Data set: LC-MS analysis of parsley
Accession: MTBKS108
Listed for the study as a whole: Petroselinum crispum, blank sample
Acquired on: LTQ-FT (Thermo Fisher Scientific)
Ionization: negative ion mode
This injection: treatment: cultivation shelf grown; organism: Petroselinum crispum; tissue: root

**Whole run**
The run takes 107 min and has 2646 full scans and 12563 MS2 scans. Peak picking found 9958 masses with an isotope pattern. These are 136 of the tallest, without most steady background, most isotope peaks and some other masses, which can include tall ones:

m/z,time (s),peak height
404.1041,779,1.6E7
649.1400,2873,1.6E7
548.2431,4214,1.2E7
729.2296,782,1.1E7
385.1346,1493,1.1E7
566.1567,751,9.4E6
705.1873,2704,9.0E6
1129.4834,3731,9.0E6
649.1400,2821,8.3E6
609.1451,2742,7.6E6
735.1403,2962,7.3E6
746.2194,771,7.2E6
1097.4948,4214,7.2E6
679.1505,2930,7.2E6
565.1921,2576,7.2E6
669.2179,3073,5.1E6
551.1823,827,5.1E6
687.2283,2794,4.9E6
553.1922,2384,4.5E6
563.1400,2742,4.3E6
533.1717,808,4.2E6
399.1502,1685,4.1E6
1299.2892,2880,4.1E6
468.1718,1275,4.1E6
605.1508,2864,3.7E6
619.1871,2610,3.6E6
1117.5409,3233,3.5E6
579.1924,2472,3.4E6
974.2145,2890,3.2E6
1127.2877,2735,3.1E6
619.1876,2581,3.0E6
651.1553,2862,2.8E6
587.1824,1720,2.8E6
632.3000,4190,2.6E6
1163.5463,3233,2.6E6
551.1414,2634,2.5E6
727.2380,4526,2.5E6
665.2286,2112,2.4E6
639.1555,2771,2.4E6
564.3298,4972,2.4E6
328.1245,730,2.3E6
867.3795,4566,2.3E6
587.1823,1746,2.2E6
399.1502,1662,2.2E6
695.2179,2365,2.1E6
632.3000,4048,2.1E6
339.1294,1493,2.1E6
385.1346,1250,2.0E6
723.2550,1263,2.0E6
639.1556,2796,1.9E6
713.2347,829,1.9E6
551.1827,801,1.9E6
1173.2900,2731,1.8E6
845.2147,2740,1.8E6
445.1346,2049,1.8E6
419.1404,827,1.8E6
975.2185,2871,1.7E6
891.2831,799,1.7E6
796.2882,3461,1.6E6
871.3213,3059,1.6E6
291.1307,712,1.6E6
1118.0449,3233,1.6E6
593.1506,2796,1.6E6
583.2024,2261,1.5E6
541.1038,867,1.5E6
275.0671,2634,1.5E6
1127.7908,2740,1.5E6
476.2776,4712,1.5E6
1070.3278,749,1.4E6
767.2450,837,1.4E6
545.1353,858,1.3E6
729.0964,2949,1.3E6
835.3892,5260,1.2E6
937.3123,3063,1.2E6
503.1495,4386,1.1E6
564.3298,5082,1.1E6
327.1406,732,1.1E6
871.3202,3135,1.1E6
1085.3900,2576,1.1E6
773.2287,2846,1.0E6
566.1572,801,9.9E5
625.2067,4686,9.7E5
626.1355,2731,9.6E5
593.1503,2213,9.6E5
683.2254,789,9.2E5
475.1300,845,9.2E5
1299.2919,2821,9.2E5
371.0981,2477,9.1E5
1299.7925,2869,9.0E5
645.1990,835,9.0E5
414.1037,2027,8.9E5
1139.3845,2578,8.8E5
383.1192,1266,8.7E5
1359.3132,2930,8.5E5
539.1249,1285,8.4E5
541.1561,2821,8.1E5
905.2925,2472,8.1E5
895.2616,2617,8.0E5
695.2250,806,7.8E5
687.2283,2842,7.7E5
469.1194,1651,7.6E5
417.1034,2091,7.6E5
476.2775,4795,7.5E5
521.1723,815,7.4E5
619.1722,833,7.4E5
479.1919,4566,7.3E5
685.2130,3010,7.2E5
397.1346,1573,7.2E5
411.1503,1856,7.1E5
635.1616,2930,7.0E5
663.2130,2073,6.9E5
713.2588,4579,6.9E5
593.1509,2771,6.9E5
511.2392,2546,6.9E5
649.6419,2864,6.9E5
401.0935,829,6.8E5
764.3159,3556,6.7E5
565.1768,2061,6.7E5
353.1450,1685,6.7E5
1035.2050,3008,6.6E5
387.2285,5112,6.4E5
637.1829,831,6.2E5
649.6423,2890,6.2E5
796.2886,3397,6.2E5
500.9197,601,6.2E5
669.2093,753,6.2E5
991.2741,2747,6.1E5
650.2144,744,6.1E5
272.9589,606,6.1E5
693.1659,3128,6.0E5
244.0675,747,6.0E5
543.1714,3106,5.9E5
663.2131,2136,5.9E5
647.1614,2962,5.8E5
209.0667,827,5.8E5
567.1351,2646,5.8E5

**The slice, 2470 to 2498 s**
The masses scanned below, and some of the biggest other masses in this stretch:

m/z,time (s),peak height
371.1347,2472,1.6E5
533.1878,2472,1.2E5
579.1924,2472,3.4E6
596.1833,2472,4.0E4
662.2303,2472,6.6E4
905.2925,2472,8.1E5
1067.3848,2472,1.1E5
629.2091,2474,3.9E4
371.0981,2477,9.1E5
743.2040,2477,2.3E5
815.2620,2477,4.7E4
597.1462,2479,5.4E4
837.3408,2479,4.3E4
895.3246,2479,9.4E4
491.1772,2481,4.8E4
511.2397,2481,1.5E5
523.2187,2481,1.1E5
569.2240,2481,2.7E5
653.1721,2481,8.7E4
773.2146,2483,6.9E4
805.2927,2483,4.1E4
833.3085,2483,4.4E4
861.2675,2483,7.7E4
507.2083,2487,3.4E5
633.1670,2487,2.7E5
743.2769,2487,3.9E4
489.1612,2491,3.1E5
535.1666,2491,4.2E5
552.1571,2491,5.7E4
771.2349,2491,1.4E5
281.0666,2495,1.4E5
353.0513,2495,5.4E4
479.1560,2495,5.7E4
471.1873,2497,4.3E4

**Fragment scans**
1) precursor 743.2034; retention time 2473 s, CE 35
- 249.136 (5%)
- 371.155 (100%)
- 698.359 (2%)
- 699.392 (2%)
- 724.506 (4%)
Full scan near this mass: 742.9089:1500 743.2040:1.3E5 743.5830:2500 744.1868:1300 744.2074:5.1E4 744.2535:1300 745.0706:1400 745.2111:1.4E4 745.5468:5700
Best ion formula, uncertain: C32H39O20-.
Peaks:
- m/z 371.155 C14H27O11-

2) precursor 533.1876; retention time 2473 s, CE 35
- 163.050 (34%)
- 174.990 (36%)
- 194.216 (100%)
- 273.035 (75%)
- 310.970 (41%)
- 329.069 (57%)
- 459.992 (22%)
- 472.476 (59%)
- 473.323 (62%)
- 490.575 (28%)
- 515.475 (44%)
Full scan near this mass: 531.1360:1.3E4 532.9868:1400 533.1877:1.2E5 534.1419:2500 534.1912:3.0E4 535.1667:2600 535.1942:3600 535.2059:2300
Best ion formula, uncertain: C23H33O14-. This ion alone may not settle the call. Some main peaks are unassigned, so the spectrum may be mixed.

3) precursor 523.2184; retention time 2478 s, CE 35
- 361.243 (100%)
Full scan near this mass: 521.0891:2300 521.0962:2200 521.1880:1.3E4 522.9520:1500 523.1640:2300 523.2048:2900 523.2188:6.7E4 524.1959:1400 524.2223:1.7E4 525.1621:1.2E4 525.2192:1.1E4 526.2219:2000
Best ion formula, uncertain: C26H35O11-. This ion alone may not settle the call. Some main peaks are unassigned, so the spectrum may be mixed.

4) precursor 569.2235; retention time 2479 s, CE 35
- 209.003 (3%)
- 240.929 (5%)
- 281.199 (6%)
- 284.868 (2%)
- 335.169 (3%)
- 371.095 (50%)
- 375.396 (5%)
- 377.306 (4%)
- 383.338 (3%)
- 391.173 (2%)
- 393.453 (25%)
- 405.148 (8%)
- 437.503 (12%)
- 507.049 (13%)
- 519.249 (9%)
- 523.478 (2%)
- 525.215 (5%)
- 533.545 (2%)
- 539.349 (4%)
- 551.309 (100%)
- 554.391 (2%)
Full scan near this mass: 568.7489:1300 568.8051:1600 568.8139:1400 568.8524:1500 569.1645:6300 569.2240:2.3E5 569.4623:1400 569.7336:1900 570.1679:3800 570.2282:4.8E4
Best ion formula, uncertain: C27H37O13-. A better scan would help confirm this. Some main peaks are unassigned, so the spectrum may be mixed.

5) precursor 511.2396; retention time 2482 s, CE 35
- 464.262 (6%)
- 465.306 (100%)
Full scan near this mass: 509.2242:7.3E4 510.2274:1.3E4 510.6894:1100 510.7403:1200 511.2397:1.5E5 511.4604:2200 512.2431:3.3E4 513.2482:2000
Best ion formula, uncertain: C22H39O13-. A better scan would help confirm this. Some main peaks are unassigned, so the spectrum may be mixed.

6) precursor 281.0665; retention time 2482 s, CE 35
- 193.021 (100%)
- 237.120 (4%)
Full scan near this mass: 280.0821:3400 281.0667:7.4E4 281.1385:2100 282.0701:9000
Best ion formula, uncertain: C13H13O7-. A better scan would help confirm this. Some main peaks are unassigned, so the spectrum may be mixed.

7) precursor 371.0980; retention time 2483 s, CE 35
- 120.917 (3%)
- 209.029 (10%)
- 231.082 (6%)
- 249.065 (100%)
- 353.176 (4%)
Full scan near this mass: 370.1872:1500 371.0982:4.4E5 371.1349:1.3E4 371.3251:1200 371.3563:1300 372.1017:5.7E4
Composition C16H19O10-; not identified further. A better scan would help confirm this. Some main peaks are unassigned, so the spectrum may be mixed.

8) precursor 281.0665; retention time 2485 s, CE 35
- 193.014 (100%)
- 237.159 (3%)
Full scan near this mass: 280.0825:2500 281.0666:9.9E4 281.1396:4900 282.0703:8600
Best ion formula, uncertain: C13H13O7-.
Peaks:
- m/z 193.014 C9H5O5- loss of C4H8O2

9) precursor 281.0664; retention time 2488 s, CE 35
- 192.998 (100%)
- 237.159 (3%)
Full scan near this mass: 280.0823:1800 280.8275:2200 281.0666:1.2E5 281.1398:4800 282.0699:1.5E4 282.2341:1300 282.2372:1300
Best ion formula, uncertain: C13H13O7-. A better scan would help confirm this. Some main peaks are unassigned, so the spectrum may be mixed.

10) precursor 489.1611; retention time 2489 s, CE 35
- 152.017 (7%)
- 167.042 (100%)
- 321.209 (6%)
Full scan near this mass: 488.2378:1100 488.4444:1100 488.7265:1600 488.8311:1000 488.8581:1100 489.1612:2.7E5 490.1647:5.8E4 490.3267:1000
Best ion formula, uncertain: C21H29O13-. A better scan would help confirm this.

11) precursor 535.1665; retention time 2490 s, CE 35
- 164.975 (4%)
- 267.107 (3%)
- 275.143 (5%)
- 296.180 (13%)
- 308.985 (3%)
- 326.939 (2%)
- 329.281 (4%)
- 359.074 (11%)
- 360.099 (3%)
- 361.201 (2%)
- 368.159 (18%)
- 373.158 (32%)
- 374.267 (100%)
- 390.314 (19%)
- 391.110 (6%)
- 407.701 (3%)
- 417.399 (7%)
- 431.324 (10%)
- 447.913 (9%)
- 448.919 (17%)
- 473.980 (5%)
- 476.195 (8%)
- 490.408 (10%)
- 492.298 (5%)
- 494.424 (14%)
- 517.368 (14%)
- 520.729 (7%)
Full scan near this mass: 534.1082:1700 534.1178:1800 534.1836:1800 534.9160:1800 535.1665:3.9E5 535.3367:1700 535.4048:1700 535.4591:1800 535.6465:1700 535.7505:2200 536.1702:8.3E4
Elutes with scan 10, and the two masses fit one molecule, C21H30O13, as [M-H]- there and [M+HCOO]- here. So this ion is probably C22H31O15-.

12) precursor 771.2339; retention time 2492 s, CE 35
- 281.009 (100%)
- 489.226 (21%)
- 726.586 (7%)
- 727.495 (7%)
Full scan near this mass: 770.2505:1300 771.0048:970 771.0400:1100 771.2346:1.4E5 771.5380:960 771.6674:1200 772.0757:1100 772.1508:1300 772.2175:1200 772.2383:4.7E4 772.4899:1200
Best ion formula, uncertain: C34H43O20-.

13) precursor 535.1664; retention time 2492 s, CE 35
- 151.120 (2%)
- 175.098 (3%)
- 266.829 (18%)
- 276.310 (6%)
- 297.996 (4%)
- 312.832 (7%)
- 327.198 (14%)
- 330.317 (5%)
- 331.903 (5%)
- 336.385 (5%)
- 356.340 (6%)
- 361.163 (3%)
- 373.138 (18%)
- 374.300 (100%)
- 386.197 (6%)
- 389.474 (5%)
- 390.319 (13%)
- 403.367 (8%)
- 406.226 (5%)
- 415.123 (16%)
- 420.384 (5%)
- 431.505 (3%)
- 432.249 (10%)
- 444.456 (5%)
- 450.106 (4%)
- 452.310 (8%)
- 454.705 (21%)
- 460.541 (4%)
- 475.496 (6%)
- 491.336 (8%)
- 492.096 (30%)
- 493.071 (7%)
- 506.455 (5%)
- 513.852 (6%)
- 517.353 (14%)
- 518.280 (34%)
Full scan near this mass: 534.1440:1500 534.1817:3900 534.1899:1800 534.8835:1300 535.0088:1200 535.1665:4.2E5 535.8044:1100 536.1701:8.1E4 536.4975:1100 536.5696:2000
Comes out with scan 10, and the two masses fit one molecule, C21H30O13, as [M-H]- there and [M+HCOO]- here. That would make the ion C22H31O15-.

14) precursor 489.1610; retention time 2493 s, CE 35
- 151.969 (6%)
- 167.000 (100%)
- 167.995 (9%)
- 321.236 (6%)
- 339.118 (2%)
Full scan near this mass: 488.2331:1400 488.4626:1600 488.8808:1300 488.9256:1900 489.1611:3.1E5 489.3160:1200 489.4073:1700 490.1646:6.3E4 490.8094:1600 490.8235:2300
Best ion formula, uncertain: C21H29O13-. A better scan would help confirm this. Some main peaks are unassigned, so the spectrum may be mixed.

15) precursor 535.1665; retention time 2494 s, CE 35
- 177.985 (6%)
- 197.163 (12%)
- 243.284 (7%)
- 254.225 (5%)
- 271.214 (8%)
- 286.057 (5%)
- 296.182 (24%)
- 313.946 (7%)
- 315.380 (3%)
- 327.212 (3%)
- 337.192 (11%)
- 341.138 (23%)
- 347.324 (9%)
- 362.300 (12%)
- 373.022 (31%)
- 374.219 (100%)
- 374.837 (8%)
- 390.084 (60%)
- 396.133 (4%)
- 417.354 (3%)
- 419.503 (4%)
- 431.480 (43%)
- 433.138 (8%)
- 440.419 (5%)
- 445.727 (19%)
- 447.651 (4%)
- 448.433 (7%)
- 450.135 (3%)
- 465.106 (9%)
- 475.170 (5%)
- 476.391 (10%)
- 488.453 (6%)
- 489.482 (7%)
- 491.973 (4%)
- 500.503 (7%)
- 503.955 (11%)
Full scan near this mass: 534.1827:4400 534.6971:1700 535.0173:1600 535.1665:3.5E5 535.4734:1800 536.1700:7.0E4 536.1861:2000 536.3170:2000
Elutes with scan 10, and together they fit one molecule, C21H30O13, as [M-H]- there and [M+HCOO]- here. The ion is then C22H31O15-.

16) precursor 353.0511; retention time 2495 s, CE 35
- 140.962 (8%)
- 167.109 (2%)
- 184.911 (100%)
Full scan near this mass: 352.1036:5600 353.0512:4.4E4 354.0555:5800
Reads as inorganic or metal-containing ion.

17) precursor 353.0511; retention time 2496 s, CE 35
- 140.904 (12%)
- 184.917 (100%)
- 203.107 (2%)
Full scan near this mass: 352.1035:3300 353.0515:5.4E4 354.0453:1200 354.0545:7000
Reads as inorganic or metal-containing ion.

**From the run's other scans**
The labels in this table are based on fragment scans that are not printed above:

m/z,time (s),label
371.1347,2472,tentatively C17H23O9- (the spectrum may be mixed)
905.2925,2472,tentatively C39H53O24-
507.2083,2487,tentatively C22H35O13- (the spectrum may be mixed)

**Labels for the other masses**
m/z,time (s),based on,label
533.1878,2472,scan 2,"tentatively C23H33O14- (the spectrum may be mixed), which with 579.1924, 596.1833 and 1067.3848 fits [M-H]- of C23H34O14"
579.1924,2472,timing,probably [M+HCOO]- of the molecule that gives 533.1878 (tentatively C23H34O14)
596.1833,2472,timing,probably [M+NO3]- of the molecule that gives 533.1878 (tentatively C23H34O14)
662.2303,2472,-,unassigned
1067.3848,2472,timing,probably [2M-H]- of the molecule that gives 533.1878 (tentatively C23H34O14)
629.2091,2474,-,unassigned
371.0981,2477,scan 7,probably C16H19O10- (the spectrum may be mixed)
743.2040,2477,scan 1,tentatively C32H39O20-
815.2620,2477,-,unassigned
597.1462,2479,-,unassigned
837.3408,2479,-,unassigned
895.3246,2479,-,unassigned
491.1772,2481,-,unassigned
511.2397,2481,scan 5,tentatively C22H39O13- (the spectrum may be mixed)
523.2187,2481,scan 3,tentatively C26H35O11- (the spectrum may be mixed)
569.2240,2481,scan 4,tentatively C27H37O13- (the spectrum may be mixed)
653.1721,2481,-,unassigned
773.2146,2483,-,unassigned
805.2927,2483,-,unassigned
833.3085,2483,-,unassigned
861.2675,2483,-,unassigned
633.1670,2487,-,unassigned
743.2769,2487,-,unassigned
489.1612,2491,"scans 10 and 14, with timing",probably [M-H]- of the molecule that gives 535.1666 (tentatively C21H30O13)
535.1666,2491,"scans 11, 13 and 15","tentatively C22H31O15- (the spectrum may be mixed), which with 489.1612 and 552.1571 fits [M+HCOO]- of C21H30O13"
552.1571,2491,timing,probably [M+NO3]- of the molecule that gives 535.1666 (tentatively C21H30O13)
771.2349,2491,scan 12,tentatively C34H43O20-
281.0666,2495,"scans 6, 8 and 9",tentatively C13H13O7- (the spectrum may be mixed)
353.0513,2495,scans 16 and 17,probably an inorganic or metal-containing ion
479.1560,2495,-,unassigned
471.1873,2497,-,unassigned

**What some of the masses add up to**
- At 2472 s, 4 masses probably come from one molecule, C23H34O14: 533.1878 [M-H]-, 579.1924 [M+HCOO]-, 596.1833 [M+NO3]- and 1067.3848 [2M-H]-.
- At 2491 s, 3 masses probably come from one molecule, C21H30O13: 535.1666 [M+HCOO]-, 489.1612 [M-H]- and 552.1571 [M+NO3]-.